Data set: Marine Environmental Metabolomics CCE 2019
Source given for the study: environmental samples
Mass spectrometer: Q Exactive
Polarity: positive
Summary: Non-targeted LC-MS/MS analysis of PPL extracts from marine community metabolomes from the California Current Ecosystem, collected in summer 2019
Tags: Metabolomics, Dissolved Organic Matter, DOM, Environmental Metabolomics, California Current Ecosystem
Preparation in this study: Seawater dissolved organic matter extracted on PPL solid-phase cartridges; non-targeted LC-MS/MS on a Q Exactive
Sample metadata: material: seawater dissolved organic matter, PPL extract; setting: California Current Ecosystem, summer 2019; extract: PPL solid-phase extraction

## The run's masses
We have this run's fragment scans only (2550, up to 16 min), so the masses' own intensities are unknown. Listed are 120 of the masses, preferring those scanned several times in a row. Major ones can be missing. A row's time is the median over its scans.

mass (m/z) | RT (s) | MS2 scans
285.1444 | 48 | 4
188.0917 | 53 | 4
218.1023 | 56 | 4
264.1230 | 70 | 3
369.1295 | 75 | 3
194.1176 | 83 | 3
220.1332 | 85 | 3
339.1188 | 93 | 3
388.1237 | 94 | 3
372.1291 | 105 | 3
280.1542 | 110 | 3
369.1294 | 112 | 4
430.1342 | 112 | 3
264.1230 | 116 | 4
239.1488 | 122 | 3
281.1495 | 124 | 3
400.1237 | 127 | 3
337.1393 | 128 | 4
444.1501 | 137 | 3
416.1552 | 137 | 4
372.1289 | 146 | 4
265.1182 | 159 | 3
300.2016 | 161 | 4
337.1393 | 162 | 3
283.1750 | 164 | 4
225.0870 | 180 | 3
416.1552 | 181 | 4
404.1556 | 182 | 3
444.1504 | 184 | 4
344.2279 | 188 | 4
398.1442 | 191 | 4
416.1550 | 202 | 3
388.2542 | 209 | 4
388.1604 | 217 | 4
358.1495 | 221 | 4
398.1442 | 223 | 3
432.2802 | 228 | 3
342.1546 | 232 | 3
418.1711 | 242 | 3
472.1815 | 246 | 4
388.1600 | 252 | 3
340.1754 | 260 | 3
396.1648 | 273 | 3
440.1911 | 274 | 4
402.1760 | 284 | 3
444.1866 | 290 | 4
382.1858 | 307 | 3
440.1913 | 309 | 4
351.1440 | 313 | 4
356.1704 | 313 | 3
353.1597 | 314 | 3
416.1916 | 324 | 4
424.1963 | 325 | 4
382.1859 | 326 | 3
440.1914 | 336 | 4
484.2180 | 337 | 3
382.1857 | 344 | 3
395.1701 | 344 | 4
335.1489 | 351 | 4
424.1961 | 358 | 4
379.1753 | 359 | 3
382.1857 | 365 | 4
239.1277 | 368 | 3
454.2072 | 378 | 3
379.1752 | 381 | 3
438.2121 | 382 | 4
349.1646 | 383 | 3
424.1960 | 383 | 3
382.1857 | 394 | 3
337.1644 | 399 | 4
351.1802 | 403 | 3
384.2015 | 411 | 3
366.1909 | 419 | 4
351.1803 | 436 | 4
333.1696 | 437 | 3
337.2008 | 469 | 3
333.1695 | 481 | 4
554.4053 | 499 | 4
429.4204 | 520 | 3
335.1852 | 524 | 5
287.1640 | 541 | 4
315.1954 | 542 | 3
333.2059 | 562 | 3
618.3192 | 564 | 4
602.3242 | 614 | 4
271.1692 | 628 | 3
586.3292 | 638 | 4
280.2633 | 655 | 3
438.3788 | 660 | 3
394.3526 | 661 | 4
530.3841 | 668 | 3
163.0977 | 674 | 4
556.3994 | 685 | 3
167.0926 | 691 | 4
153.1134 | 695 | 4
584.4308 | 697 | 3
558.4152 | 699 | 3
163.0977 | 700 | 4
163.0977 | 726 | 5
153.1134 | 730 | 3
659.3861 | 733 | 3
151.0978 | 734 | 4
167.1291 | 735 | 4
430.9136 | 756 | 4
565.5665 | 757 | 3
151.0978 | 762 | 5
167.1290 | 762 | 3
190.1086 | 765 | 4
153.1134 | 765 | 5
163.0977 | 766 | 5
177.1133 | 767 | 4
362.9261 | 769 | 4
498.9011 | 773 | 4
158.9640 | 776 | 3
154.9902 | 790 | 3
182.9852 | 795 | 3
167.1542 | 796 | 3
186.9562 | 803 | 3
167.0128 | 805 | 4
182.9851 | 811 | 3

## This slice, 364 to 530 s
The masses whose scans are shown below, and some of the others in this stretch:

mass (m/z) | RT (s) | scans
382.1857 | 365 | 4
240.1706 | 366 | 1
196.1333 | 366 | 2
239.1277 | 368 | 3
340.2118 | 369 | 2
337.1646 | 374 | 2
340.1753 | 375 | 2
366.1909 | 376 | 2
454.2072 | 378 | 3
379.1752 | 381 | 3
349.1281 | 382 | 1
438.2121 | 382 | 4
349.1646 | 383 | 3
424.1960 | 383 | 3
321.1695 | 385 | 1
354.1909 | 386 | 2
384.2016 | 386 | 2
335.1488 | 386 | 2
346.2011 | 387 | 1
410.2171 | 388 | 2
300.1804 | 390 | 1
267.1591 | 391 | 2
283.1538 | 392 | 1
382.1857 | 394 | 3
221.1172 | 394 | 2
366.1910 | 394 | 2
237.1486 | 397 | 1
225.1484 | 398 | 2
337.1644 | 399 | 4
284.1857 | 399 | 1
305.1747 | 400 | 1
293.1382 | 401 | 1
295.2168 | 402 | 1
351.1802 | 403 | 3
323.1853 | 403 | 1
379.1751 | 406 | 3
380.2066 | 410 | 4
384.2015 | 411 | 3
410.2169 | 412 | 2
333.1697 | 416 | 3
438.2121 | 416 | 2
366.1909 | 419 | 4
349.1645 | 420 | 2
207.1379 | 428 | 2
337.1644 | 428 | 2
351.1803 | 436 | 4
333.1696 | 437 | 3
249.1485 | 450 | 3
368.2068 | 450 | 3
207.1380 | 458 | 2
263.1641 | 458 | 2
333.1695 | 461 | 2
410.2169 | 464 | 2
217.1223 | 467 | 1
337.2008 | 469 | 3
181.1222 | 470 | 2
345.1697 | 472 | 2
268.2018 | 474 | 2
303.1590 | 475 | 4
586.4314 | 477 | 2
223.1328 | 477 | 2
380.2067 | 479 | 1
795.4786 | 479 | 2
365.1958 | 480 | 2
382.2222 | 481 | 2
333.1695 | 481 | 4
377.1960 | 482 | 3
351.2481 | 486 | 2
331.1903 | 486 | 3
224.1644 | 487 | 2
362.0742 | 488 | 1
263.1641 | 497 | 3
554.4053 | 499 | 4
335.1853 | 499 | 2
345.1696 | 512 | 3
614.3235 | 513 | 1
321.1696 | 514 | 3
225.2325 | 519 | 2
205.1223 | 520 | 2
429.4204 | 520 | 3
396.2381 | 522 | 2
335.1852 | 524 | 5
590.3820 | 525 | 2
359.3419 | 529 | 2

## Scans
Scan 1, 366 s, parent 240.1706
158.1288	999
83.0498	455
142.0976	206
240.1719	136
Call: Ion C12H22N3O2+, likely [M+H]+ of C12H21N3O2; structure open. (p = 0.85).
Annotated peaks:
240.1719 = C12H22N3O2+ (precursor)
158.1288 = C7H16N3O+ (C5H6O lost)
142.0976 = C6H12N3O+ (C6H10O lost)
83.0498 = C5H7O+ (C7H15N3O lost)

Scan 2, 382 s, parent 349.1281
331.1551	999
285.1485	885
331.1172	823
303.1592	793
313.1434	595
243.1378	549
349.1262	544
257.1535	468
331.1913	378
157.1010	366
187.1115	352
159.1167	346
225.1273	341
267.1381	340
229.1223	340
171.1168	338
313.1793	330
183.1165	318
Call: Fragments with one fitting formula: 171.1168 C13H15+.

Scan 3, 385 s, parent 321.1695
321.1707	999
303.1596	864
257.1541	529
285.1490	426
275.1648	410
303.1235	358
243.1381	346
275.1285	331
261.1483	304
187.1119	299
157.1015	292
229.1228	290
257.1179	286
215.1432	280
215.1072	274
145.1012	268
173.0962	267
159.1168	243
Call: Ion C18H25O5+, likely [M+H]+ of C18H24O5; structure open. (p = 0.90).
Annotated peaks:
321.1707 = C18H25O5+ (precursor)
303.1596 = C18H23O4+ (H2O lost)
285.1490 = C18H21O3+ (2 H2O lost)
275.1648 = C17H23O3+ (CH2O2 lost)
275.1285 = C16H19O4+ (C2H6O lost)
261.1483 = C16H21O3+ (C2H4O2 lost)
257.1541 = C17H21O2+ (CH2O2 + H2O lost)
257.1179 = C16H17O3+
243.1381 = C16H19O2+ (C2H6O3 lost)
229.1228 = C15H17O2+ (C3H8O3 lost)
215.1432 = C15H19O+ (C3H6O4 lost)
215.1072 = C14H15O2+ (C4H10O3 lost)
187.1119 = C13H15O+ (C5H10O4 lost)
173.0962 = C12H13O+ (C6H12O4 lost)
159.1168 = C12H15+ (C6H10O5 lost)
157.1015 = C12H13+ (C6H12O5 lost)

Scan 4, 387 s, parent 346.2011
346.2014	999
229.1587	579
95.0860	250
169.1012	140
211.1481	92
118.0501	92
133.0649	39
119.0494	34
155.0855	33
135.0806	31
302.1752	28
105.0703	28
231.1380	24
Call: The ion is C20H28NO4+. (p = 1.00).
Annotated peaks:
346.2014 = C20H28NO4+ (precursor)
302.1752 = C18H24NO3+ (C2H4O lost)
231.1380 = C15H19O2+ (C5H9NO2 lost)
229.1587 = C16H21O+ (C4H7NO3 lost)
211.1481 = C16H19+ (C4H9NO4 lost)
169.1012 = C13H13+ (C7H15NO4 lost)
155.0855 = C12H11+ (C8H17NO4 lost)
135.0806 = C9H11O+
133.0649 = C9H9O+
119.0494 = C8H7O+
118.0501 = C4H8NO3+
105.0703 = C8H9+
95.0860 = C7H11+

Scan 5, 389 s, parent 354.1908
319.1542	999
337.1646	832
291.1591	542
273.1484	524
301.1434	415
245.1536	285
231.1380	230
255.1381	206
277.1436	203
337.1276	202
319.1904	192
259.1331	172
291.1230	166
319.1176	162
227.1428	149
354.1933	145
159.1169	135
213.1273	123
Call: Ion C18H28NO6+, likely [M+NH4]+ of C18H24O6; structure open. (p = 1.00).
Annotated peaks:
354.1933 = C18H28NO6+ (precursor)
337.1646 = C18H25O6+ (NH3 lost)
319.1542 = C18H23O5+ (H2O + NH3 lost)
301.1434 = C18H21O4+ (2 H2O + NH3 lost)
291.1591 = C17H23O4+ (CH5NO2 lost)
291.1230 = C16H19O5+
277.1436 = C16H21O4+ (C2H7NO2 lost)
273.1484 = C17H21O3+
259.1331 = C16H19O3+
255.1381 = C17H19O2+
245.1536 = C16H21O2+ (C2H7NO4 lost)
231.1380 = C15H19O2+ (C3H9NO4 lost)
227.1428 = C16H19O+
213.1273 = C15H17O+
159.1169 = C12H15+ (C6H13NO6 lost)

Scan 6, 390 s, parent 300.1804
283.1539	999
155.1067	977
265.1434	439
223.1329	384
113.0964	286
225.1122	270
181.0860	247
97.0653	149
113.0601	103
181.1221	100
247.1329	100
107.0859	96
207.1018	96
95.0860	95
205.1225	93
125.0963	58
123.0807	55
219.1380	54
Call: Ion C15H26NO5+, likely [M+NH4]+ of C15H22O5; structure open. (p = 0.99).
Annotated peaks:
283.1539 = C15H23O5+ (NH3 lost)
265.1434 = C15H21O4+ (H2O + NH3 lost)
247.1329 = C15H19O3+ (2 H2O + NH3 lost)
225.1122 = C12H17O4+ (C3H9NO lost)
223.1329 = C13H19O3+ (C2H7NO2 lost)
219.1380 = C14H19O2+
207.1018 = C12H15O3+
205.1225 = C13H17O2+
181.1221 = C11H17O2+ (C4H9NO3 lost)
181.0860 = C10H13O3+ (C5H13NO2 lost)
155.1067 = C9H15O2+ (C6H11NO3 lost)
125.0963 = C8H13O+ (C7H13NO4 lost)
123.0807 = C8H11O+ (C7H15NO4 lost)
113.0964 = C7H13O+ (C8H13NO4 lost)
113.0601 = C6H9O2+ (C9H17NO3 lost)
107.0859 = C8H11+ (C7H15NO5 lost)
97.0653 = C6H9O+
95.0860 = C7H11+

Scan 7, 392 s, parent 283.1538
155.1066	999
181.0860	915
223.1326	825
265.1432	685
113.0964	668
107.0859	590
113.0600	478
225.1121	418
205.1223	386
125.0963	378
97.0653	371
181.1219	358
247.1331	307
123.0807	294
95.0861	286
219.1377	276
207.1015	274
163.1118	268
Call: Comes out with scan 6, and together they fit one molecule, C15H22O5, as [M+NH4]+ there and [M+H]+ here. The ion is then C15H23O5+.
Annotated peaks:
265.1432 = C15H21O4+ (H2O lost)
247.1331 = C15H19O3+ (2 H2O lost)
225.1121 = C12H17O4+ (C3H6O lost)
223.1326 = C13H19O3+ (C2H4O2 lost)
219.1377 = C14H19O2+ (CH2O2 + H2O lost)
207.1015 = C12H15O3+ (C3H8O2 lost)
205.1223 = C13H17O2+ (C2H6O3 lost)
181.1219 = C11H17O2+ (C4H6O3 lost)
181.0860 = C10H13O3+ (C5H10O2 lost)
163.1118 = C11H15O+ (C4H8O4 lost)
155.1066 = C9H15O2+ (C6H8O3 lost)
125.0963 = C8H13O+ (C7H10O4 lost)
123.0807 = C8H11O+ (C7H12O4 lost)
113.0964 = C7H13O+ (C8H10O4 lost)
113.0600 = C6H9O2+ (C9H14O3 lost)
107.0859 = C8H11+ (C7H12O5 lost)
97.0653 = C6H9O+ (C9H14O4 lost)
95.0861 = C7H11+ (C8H12O5 lost)

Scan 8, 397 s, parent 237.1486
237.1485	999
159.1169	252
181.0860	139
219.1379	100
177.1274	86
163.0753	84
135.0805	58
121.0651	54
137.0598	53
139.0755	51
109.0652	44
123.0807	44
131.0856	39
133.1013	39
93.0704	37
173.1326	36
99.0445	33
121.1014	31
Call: Ion C14H21O3+, likely [M+H]+ of C14H20O3; structure open. (p = 0.90).
Annotated peaks:
237.1485 = C14H21O3+ (precursor)
219.1379 = C14H19O2+ (H2O lost)
181.0860 = C10H13O3+ (C4H8 lost)
177.1274 = C12H17O+ (C2H4O2 lost)
173.1326 = C13H17+ (CH2O2 + H2O lost)
163.0753 = C10H11O2+ (C4H10O lost)
159.1169 = C12H15+ (C2H6O3 lost)
139.0755 = C8H11O2+ (C6H10O lost)
137.0598 = C8H9O2+ (C6H12O lost)
135.0805 = C9H11O+ (C5H10O2 lost)
131.0856 = C10H11+ (C4H10O3 lost)
123.0807 = C8H11O+ (C6H10O2 lost)
121.1014 = C9H13+ (C5H8O3 lost)
121.0651 = C8H9O+ (C6H12O2 lost)
109.0652 = C7H9O+ (C7H12O2 lost)
99.0445 = C5H7O2+ (C9H14O lost)
93.0704 = C7H9+ (C7H12O3 lost)

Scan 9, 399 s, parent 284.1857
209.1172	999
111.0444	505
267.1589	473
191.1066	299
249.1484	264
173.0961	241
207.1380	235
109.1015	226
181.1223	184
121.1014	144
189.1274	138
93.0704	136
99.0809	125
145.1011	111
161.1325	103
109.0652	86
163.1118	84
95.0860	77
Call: The ion is C15H26NO4+. (p = 1.00).
Annotated peaks:
267.1589 = C15H23O4+ (NH3 lost)
249.1484 = C15H21O3+ (H2O + NH3 lost)
209.1172 = C12H17O3+ (C3H9NO lost)
207.1380 = C13H19O2+ (C2H7NO2 lost)
191.1066 = C12H15O2+
189.1274 = C13H17O+
181.1223 = C11H17O2+ (C4H9NO2 lost)
173.0961 = C12H13O+
163.1118 = C11H15O+ (C4H11NO3 lost)
161.1325 = C12H17+ (C3H9NO4 lost)
121.1014 = C9H13+ (C6H13NO4 lost)
111.0444 = C6H7O2+ (C9H19NO2 lost)
109.1015 = C8H13+ (C7H13NO4 lost)
109.0652 = C7H9O+ (C8H17NO3 lost)
99.0809 = C6H11O+ (C9H15NO3 lost)
95.0860 = C7H11+ (C8H15NO4 lost)
93.0704 = C7H9+ (C8H17NO4 lost)

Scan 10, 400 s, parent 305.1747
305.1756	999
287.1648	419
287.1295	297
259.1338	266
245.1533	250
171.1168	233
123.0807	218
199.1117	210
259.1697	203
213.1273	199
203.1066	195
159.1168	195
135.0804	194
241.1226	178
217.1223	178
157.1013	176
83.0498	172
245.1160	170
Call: The ion is C18H25O4+. (p = 1.00).
Annotated peaks:
305.1756 = C18H25O4+ (precursor)
287.1648 = C18H23O3+ (H2O lost)
259.1697 = C17H23O2+ (CH2O2 lost)
259.1338 = C16H19O3+ (C2H6O lost)
245.1533 = C16H21O2+ (C2H4O2 lost)
241.1226 = C16H17O2+
217.1223 = C14H17O2+ (C4H8O2 lost)
213.1273 = C15H17O+ (C3H8O3 lost)
203.1066 = C13H15O2+ (C5H10O2 lost)
199.1117 = C14H15O+ (C4H10O3 lost)
171.1168 = C13H15+ (C5H10O4 lost)
159.1168 = C12H15+ (C6H10O4 lost)
157.1013 = C12H13+ (C6H12O4 lost)
135.0804 = C9H11O+ (C9H14O3 lost)
123.0807 = C8H11O+ (C10H14O3 lost)
83.0498 = C5H7O+

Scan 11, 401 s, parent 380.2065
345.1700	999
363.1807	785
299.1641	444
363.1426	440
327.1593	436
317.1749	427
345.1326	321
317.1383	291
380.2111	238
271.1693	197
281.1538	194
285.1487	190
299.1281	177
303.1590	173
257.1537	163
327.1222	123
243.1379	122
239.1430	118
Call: Ion C20H30NO6+, likely [M+NH4]+ of C20H26O6; structure open. (p = 0.97).
Annotated peaks:
380.2111 = C20H30NO6+ (precursor)
363.1807 = C20H27O6+ (NH3 lost)
345.1700 = C20H25O5+ (H2O + NH3 lost)
327.1593 = C20H23O4+ (2 H2O + NH3 lost)
317.1749 = C19H25O4+ (CH5NO2 lost)
317.1383 = C18H21O5+
303.1590 = C18H23O4+ (C2H7NO2 lost)
299.1641 = C19H23O3+
299.1281 = C18H19O4+
285.1487 = C18H21O3+
281.1538 = C19H21O2+
271.1693 = C18H23O2+ (C2H7NO4 lost)
257.1537 = C17H21O2+ (C3H9NO4 lost)
243.1379 = C16H19O2+ (C4H11NO4 lost)
239.1430 = C17H19O+

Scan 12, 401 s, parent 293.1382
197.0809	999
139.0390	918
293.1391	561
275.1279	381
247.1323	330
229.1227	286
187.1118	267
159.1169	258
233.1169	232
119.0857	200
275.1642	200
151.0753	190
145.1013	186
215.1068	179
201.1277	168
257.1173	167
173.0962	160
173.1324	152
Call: The ion is C16H21O5+. (p = 1.00).
Annotated peaks:
293.1391 = C16H21O5+ (precursor)
275.1279 = C16H19O4+ (H2O lost)
257.1173 = C16H17O3+ (2 H2O lost)
233.1169 = C14H17O3+ (C2H4O2 lost)
229.1227 = C15H17O2+ (CH2O2 + H2O lost)
215.1068 = C14H15O2+ (C2H6O3 lost)
201.1277 = C14H17O+ (C2H4O4 lost)
197.0809 = C10H13O4+ (C6H8O lost)
187.1118 = C13H15O+ (C3H6O4 lost)
173.1324 = C13H17+ (C3H4O5 lost)
173.0962 = C12H13O+ (C4H8O4 lost)
159.1169 = C12H15+ (C4H6O5 lost)
151.0753 = C9H11O2+ (C7H10O3 lost)
139.0390 = C7H7O3+ (C9H14O2 lost)
119.0857 = C9H11+ (C7H10O5 lost)

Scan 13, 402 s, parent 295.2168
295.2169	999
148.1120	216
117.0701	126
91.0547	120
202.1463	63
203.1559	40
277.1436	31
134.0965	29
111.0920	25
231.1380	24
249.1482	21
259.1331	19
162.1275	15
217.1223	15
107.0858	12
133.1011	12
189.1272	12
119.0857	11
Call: The ion is C20H27N2+. (p = 0.99).
Annotated peaks:
295.2169 = C20H27N2+ (precursor)
202.1463 = C13H18N2+•
162.1275 = C11H16N+ (C9H11N lost)
148.1120 = C10H14N+ (C10H13N lost)
134.0965 = C9H12N+ (C11H15N lost)
119.0857 = C9H11+ (C11H16N2 lost)
117.0701 = C9H9+ (C11H18N2 lost)
111.0920 = C6H11N2+ (C14H16 lost)
107.0858 = C8H11+ (C12H16N2 lost)
91.0547 = C7H7+

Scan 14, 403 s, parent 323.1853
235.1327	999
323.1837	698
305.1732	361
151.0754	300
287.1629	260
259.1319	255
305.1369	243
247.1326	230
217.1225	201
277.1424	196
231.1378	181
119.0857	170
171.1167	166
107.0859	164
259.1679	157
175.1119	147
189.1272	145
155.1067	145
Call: Fragments with one fitting formula: 155.1067 C9H15O2+, 119.0857 C9H11+, 107.0859 C8H11+.

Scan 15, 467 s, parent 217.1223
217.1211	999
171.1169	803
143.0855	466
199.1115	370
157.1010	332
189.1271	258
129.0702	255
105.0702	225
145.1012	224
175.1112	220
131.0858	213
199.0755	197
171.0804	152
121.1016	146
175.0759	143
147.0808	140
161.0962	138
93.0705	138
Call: Precursor loses H2O to 199.1115, CO to 189.1271, CH2O2 to 171.1169, C2H4O2 to 157.1010. Formula candidates: C14H17O2+ 0.95. Under C14H17O2+: fragments: 199.1115 C14H15O+, 189.1271 C13H17O+, 175.1112 C12H15O+, 175.0759 C11H11O2+, 171.1169 C13H15+, 171.0804 C12H11O+, 161.0962 C11H13O+, 157.1010 C12H13+, 147.0808 C10H11O+, 143.0855 C11H11+, 131.0858 C10H11+, 129.0702 C10H9+, 121.1016 C9H13+, 105.0702 C8H9+, 93.0705 C7H9+.

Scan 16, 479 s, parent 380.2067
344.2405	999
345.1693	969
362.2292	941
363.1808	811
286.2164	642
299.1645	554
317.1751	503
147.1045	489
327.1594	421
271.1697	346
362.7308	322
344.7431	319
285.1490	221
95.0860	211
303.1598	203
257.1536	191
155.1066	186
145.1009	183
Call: Precursor loses NH3 to 363.1808. Fragments with one fitting formula: 95.0860 C7H11+.

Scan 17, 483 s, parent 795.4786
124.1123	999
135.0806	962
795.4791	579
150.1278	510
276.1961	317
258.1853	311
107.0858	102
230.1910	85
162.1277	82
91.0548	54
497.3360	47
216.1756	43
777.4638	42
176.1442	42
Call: Fragments with one fitting formula: 162.1277 C11H16N+, 150.1278 C10H16N+, 135.0806 C9H11O+, 124.1123 C8H14N+, 107.0858 C8H11+, 91.0548 C7H7+.

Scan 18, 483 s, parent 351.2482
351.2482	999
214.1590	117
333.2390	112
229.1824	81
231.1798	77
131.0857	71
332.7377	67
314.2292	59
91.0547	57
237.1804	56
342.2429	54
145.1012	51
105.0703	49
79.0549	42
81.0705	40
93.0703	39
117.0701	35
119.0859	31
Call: Precursor loses H2O to 333.2390. Fragments with one fitting formula: 131.0857 C10H11+, 119.0859 C9H11+, 117.0701 C9H9+, 105.0703 C8H9+, 93.0703 C7H9+, 91.0547 C7H7+, 81.0705 C6H9+, 79.0549 C6H7+. Possible markers: 91.0547 (benzyl or tropylium). Formula candidates: C16H35N2O6+ 0.17.

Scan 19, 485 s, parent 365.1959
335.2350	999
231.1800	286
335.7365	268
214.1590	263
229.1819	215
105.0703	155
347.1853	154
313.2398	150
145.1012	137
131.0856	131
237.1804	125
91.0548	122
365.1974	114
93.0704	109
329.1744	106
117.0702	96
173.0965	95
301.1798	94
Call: Ion C20H29O6+, likely [M+H]+ of C20H28O6; structure open.

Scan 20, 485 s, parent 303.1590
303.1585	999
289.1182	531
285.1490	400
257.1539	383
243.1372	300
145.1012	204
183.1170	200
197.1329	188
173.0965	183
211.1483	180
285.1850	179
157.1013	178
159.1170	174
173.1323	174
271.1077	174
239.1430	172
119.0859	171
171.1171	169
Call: The ion is C18H23O4+. (p = 0.99).
Annotated peaks:
303.1585 = C18H23O4+ (precursor)
285.1490 = C18H21O3+ (H2O lost)
257.1539 = C17H21O2+ (CH2O2 lost)
239.1430 = C17H19O+ (CH2O2 + H2O lost)
211.1483 = C16H19+ (C2H4O4 lost)
197.1329 = C15H17+ (C3H6O4 lost)
183.1170 = C14H15+ (C4H8O4 lost)
173.1323 = C13H17+ (C5H6O4 lost)
173.0965 = C12H13O+ (C6H10O3 lost)
171.1171 = C13H15+ (C5H8O4 lost)
159.1170 = C12H15+ (C6H8O4 lost)
157.1013 = C12H13+ (C6H10O4 lost)
119.0859 = C9H11+ (C9H12O4 lost)

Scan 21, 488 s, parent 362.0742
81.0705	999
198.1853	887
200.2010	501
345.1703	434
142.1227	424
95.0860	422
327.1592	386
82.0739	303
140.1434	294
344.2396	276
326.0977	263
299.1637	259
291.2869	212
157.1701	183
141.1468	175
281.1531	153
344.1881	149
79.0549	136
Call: Ion formula probably C16H22Cl2NO2S+.

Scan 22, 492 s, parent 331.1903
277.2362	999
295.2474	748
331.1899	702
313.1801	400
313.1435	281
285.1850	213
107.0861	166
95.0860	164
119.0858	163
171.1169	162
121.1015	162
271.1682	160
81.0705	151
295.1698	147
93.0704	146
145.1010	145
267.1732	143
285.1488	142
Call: The ion is C20H27O4+. (p = 1.00).
Annotated peaks:
331.1899 = C20H27O4+ (precursor)
313.1801 = C20H25O3+ (H2O lost)
295.1698 = C20H23O2+ (2 H2O lost)
285.1850 = C19H25O2+ (CH2O2 lost)
285.1488 = C18H21O3+ (C2H6O lost)
171.1169 = C13H15+ (C7H12O4 lost)
121.1015 = C9H13+
119.0858 = C9H11+
107.0861 = C8H11+
95.0860 = C7H11+
93.0704 = C7H9+
81.0705 = C6H9+

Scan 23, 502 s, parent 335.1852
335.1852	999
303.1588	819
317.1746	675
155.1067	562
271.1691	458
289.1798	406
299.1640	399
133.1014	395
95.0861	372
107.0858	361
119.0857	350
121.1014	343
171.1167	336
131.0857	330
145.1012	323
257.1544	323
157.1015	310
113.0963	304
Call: The ion is C19H27O5+. (p = 1.00).
Annotated peaks:
335.1852 = C19H27O5+ (precursor)
317.1746 = C19H25O4+ (H2O lost)
289.1798 = C18H25O3+ (CH2O2 lost)
271.1691 = C18H23O2+ (CH2O2 + H2O lost)
257.1544 = C17H21O2+ (C2H6O3 lost)
171.1167 = C13H15+ (C6H12O5 lost)
157.1015 = C12H13+ (C7H14O5 lost)
155.1067 = C9H15O2+ (C10H12O3 lost)
131.0857 = C10H11+
121.1014 = C9H13+
119.0857 = C9H11+
113.0963 = C7H13O+
107.0858 = C8H11+
95.0861 = C7H11+

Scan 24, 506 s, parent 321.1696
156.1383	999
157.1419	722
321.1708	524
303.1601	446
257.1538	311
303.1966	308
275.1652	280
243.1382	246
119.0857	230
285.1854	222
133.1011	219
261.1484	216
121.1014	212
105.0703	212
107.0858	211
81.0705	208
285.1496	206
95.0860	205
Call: Ion C18H25O5+, likely [M+H]+ of C18H24O5; structure open. (p = 0.92).
Annotated peaks:
321.1708 = C18H25O5+ (precursor)
303.1601 = C18H23O4+ (H2O lost)
285.1496 = C18H21O3+ (2 H2O lost)
275.1652 = C17H23O3+ (CH2O2 lost)
261.1484 = C16H21O3+ (C2H4O2 lost)
257.1538 = C17H21O2+ (CH2O2 + H2O lost)
243.1382 = C16H19O2+ (C2H6O3 lost)
121.1014 = C9H13+
119.0857 = C9H11+
107.0858 = C8H11+
105.0703 = C8H9+
95.0860 = C7H11+
81.0705 = C6H9+

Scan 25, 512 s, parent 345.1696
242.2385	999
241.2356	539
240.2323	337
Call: The ion is C20H25O5+. This scan alone may not settle the call. Much of the strong signal is not assigned to this ion.

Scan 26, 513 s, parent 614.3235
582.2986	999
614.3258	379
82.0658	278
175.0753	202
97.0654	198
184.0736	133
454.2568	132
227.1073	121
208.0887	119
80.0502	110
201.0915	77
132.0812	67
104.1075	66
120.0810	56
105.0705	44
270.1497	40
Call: Precursor loses CH4O to 582.2986. Fragments with one fitting formula: 132.0812 C9H10N+, 120.0810 C8H10N+, 104.1075 C5H14NO+, 97.0654 C6H9O+, 82.0658 C5H8N+, 80.0502 C5H6N+.

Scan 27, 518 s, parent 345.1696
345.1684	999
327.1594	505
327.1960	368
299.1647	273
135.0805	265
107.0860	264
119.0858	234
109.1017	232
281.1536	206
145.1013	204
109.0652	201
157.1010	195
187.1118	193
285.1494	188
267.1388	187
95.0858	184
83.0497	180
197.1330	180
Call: Precursor loses H2O to 327.1594, CH2O2 to 299.1647, C2H4O2 to 285.1494, CH2O2 + H2O to 281.1536. Fragments with one fitting formula: 135.0805 C9H11O+, 119.0858 C9H11+, 109.1017 C8H13+, 109.0652 C7H9O+, 107.0860 C8H11+, 95.0858 C7H11+, 83.0497 C5H7O+.

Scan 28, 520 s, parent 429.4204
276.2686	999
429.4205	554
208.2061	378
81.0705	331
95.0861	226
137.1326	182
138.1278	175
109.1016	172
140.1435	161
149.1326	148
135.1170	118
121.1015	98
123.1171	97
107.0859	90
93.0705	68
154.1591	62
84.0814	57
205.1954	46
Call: Tentatively CC(C)=CCNCCCCN(CC=C(C)C)CC1C(C)=CCC2C(C)(C)CCCC12C or a related isomer (C29H52N2, [M+H]+). (p = 0.51).
Annotated peaks:
429.4205 = C29H53N2+ (precursor)
276.2686 = C19H34N+ (C10H19N lost)
208.2061 = C14H26N+
205.1954 = C15H25+
154.1591 = C10H20N+
149.1326 = C11H17+
140.1435 = C9H18N+
138.1278 = C9H16N+
137.1326 = C10H17+
135.1170 = C10H15+
123.1171 = C9H15+
121.1015 = C9H13+
109.1016 = C8H13+
107.0859 = C8H11+
95.0861 = C7H11+
93.0705 = C7H9+
84.0814 = C5H10N+
81.0705 = C6H9+
Ranked candidates for C29H52N2 [M+H]+:
CC(C)=CCNCCCCN(CC=C(C)C)CC1C(C)=CCC2C(C)(C)CCCC12C, p=0.19
CC(C)=CCCC(C)=CCCC(C)=CCNCCCCNCC=C(C)CCC=C(C)C (in silico), p=0.10
other, p=0.71

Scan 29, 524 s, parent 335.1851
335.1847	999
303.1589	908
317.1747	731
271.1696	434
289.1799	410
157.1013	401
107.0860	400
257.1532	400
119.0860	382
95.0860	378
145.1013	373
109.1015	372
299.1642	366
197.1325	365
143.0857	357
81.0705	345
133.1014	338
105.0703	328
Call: The ion is C19H27O5+. (p = 1.00).
Annotated peaks:
335.1847 = C19H27O5+ (precursor)
317.1747 = C19H25O4+ (H2O lost)
299.1642 = C19H23O3+ (2 H2O lost)
289.1799 = C18H25O3+ (CH2O2 lost)
271.1696 = C18H23O2+ (CH2O2 + H2O lost)
197.1325 = C15H17+ (C4H10O5 lost)
157.1013 = C12H13+ (C7H14O5 lost)
143.0857 = C11H11+ (C8H16O5 lost)
119.0860 = C9H11+
109.1015 = C8H13+
107.0860 = C8H11+
105.0703 = C8H9+
95.0860 = C7H11+
81.0705 = C6H9+

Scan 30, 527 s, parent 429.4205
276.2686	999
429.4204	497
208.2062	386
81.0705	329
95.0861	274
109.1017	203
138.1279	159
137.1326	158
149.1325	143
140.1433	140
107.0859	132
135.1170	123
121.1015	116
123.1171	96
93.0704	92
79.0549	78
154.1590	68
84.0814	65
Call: Tentatively CC(C)=CCNCCCCN(CC=C(C)C)CC1C(C)=CCC2C(C)(C)CCCC12C or a related isomer (C29H52N2, [M+H]+). (p = 0.51).
Annotated peaks:
429.4204 = C29H53N2+ (precursor)
276.2686 = C19H34N+ (C10H19N lost)
208.2062 = C14H26N+
154.1590 = C10H20N+
149.1325 = C11H17+
140.1433 = C9H18N+
138.1279 = C9H16N+
137.1326 = C10H17+
135.1170 = C10H15+
123.1171 = C9H15+
121.1015 = C9H13+
109.1017 = C8H13+
107.0859 = C8H11+
95.0861 = C7H11+
93.0704 = C7H9+
84.0814 = C5H10N+
81.0705 = C6H9+
79.0549 = C6H7+
Ranked candidates for C29H52N2 [M+H]+:
CC(C)=CCNCCCCN(CC=C(C)C)CC1C(C)=CCC2C(C)(C)CCCC12C, p=0.19
CC(C)=CCCC(C)=CCCC(C)=CCNCCCCNCC=C(C)CCC=C(C)C (in silico), p=0.10
other, p=0.71

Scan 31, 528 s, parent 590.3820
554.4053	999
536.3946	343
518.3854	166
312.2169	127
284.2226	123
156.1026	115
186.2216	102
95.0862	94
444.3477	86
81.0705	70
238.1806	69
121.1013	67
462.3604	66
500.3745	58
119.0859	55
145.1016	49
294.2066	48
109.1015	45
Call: Fragments with one fitting formula: 156.1026 C8H14NO2+, 121.1013 C9H13+, 119.0859 C9H11+, 95.0862 C7H11+, 81.0705 C6H9+.

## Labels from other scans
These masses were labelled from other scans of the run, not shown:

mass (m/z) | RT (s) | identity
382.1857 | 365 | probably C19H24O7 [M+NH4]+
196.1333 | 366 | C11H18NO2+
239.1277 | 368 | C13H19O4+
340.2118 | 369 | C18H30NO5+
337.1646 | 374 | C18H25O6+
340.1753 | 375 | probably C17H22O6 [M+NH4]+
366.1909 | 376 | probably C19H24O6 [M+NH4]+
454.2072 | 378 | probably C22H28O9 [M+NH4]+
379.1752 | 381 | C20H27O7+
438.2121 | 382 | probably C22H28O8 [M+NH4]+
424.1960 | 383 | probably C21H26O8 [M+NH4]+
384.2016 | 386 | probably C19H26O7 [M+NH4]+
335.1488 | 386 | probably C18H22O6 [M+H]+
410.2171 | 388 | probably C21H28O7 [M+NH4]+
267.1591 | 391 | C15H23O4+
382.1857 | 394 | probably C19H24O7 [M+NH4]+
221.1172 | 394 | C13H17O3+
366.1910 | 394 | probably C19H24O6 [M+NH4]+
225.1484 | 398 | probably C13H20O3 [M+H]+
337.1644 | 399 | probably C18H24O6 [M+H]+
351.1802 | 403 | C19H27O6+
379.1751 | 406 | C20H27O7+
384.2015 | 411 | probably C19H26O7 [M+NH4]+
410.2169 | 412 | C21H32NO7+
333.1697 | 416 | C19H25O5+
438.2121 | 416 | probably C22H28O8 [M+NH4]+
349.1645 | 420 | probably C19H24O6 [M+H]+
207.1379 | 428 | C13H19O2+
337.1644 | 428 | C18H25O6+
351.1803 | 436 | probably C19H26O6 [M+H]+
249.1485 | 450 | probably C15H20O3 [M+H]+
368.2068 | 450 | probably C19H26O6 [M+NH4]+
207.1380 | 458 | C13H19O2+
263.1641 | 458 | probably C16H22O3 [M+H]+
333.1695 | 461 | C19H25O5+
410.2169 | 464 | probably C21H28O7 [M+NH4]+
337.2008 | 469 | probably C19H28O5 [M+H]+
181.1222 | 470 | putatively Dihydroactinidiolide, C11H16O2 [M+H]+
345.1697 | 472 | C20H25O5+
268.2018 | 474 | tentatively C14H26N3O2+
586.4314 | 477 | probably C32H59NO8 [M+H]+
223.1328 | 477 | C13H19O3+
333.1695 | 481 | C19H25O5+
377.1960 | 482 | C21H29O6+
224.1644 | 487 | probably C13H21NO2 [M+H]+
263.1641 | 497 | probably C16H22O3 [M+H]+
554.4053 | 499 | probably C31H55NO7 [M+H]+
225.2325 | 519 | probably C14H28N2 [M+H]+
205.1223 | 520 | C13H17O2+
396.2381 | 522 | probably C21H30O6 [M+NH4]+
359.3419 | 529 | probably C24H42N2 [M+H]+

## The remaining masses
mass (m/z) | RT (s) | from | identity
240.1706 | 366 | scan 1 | probably C12H21N3O2 [M+H]+
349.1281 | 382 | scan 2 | no label
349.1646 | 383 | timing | probably [M+H-H2O]+ of the molecule that gives 384.2016 (C19H26O7)
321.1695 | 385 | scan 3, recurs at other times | probably C18H24O5 [M+H]+ (perhaps background, or a peak's tail)
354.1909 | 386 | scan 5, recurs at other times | probably C18H24O6 [M+NH4]+ (perhaps background, or a peak's tail)
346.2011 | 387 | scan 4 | C20H28NO4+
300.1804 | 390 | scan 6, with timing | probably [M+NH4]+ of the molecule that gives 283.1538 (C15H22O5)
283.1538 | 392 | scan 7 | probably C15H22O5 [M+H]+
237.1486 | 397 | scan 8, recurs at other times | probably C14H20O3 [M+H]+ (perhaps background, or a peak's tail)
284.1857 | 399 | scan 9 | C15H26NO4+
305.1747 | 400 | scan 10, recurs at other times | C18H25O4+ (perhaps background, or a peak's tail)
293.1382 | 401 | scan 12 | C16H21O5+
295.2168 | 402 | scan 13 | C20H27N2+
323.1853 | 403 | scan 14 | no label
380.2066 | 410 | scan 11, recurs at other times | probably C20H26O6 [M+NH4]+ (perhaps background, or a peak's tail)
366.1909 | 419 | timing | probably [M+NH4]+ of the molecule that gives 349.1645 (C19H24O6)
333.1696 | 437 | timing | probably [M+H-H2O]+ of the molecule that gives 351.1803 (C19H26O6)
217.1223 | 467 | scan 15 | no label
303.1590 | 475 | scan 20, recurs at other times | C18H23O4+ (perhaps background, or a peak's tail)
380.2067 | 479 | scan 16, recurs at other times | no label (perhaps background, or a peak's tail)
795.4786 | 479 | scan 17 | no label
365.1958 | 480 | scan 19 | probably C20H28O6 [M+H]+
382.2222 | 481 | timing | probably [M+NH4]+ of the molecule that gives 365.1958 (C20H28O6)
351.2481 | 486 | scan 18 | no label
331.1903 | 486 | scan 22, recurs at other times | C20H27O4+ (perhaps background, or a peak's tail)
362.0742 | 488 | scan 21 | tentatively C16H22Cl2NO2S+
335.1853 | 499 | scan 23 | C19H27O5+
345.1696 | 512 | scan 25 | probably C20H25O5+ (the spectrum may be mixed)
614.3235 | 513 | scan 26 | no label
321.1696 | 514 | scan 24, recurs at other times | probably C18H24O5 [M+H]+ (perhaps background, or a peak's tail)
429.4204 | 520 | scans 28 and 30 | tentatively CC(C)=CCNCCCCN(CC=C(C)C)CC1C(C)=CCC2C(C)(C)CCCC12C or an isomer, C29H52N2 [M+H]+
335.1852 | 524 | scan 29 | C19H27O5+
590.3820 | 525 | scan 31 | no label

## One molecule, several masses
- At 386 s, 2 masses probably come from one molecule, C19H26O7: 384.2016 [M+NH4]+ and 349.1646 [M+H-H2O]+.
- At 392 s, 2 masses probably come from one molecule, C15H22O5: 283.1538 [M+H]+ and 300.1804 [M+NH4]+.
- At 420 s, 2 masses probably come from one molecule, C19H24O6: 349.1645 [M+H]+ and 366.1909 [M+NH4]+.
- At 436 s, 2 masses probably come from one molecule, C19H26O6: 351.1803 [M+H]+ and 333.1696 [M+H-H2O]+.
- At 480 s, 2 masses probably come from one molecule, C20H28O6: 365.1958 [M+H]+ and 382.2222 [M+NH4]+.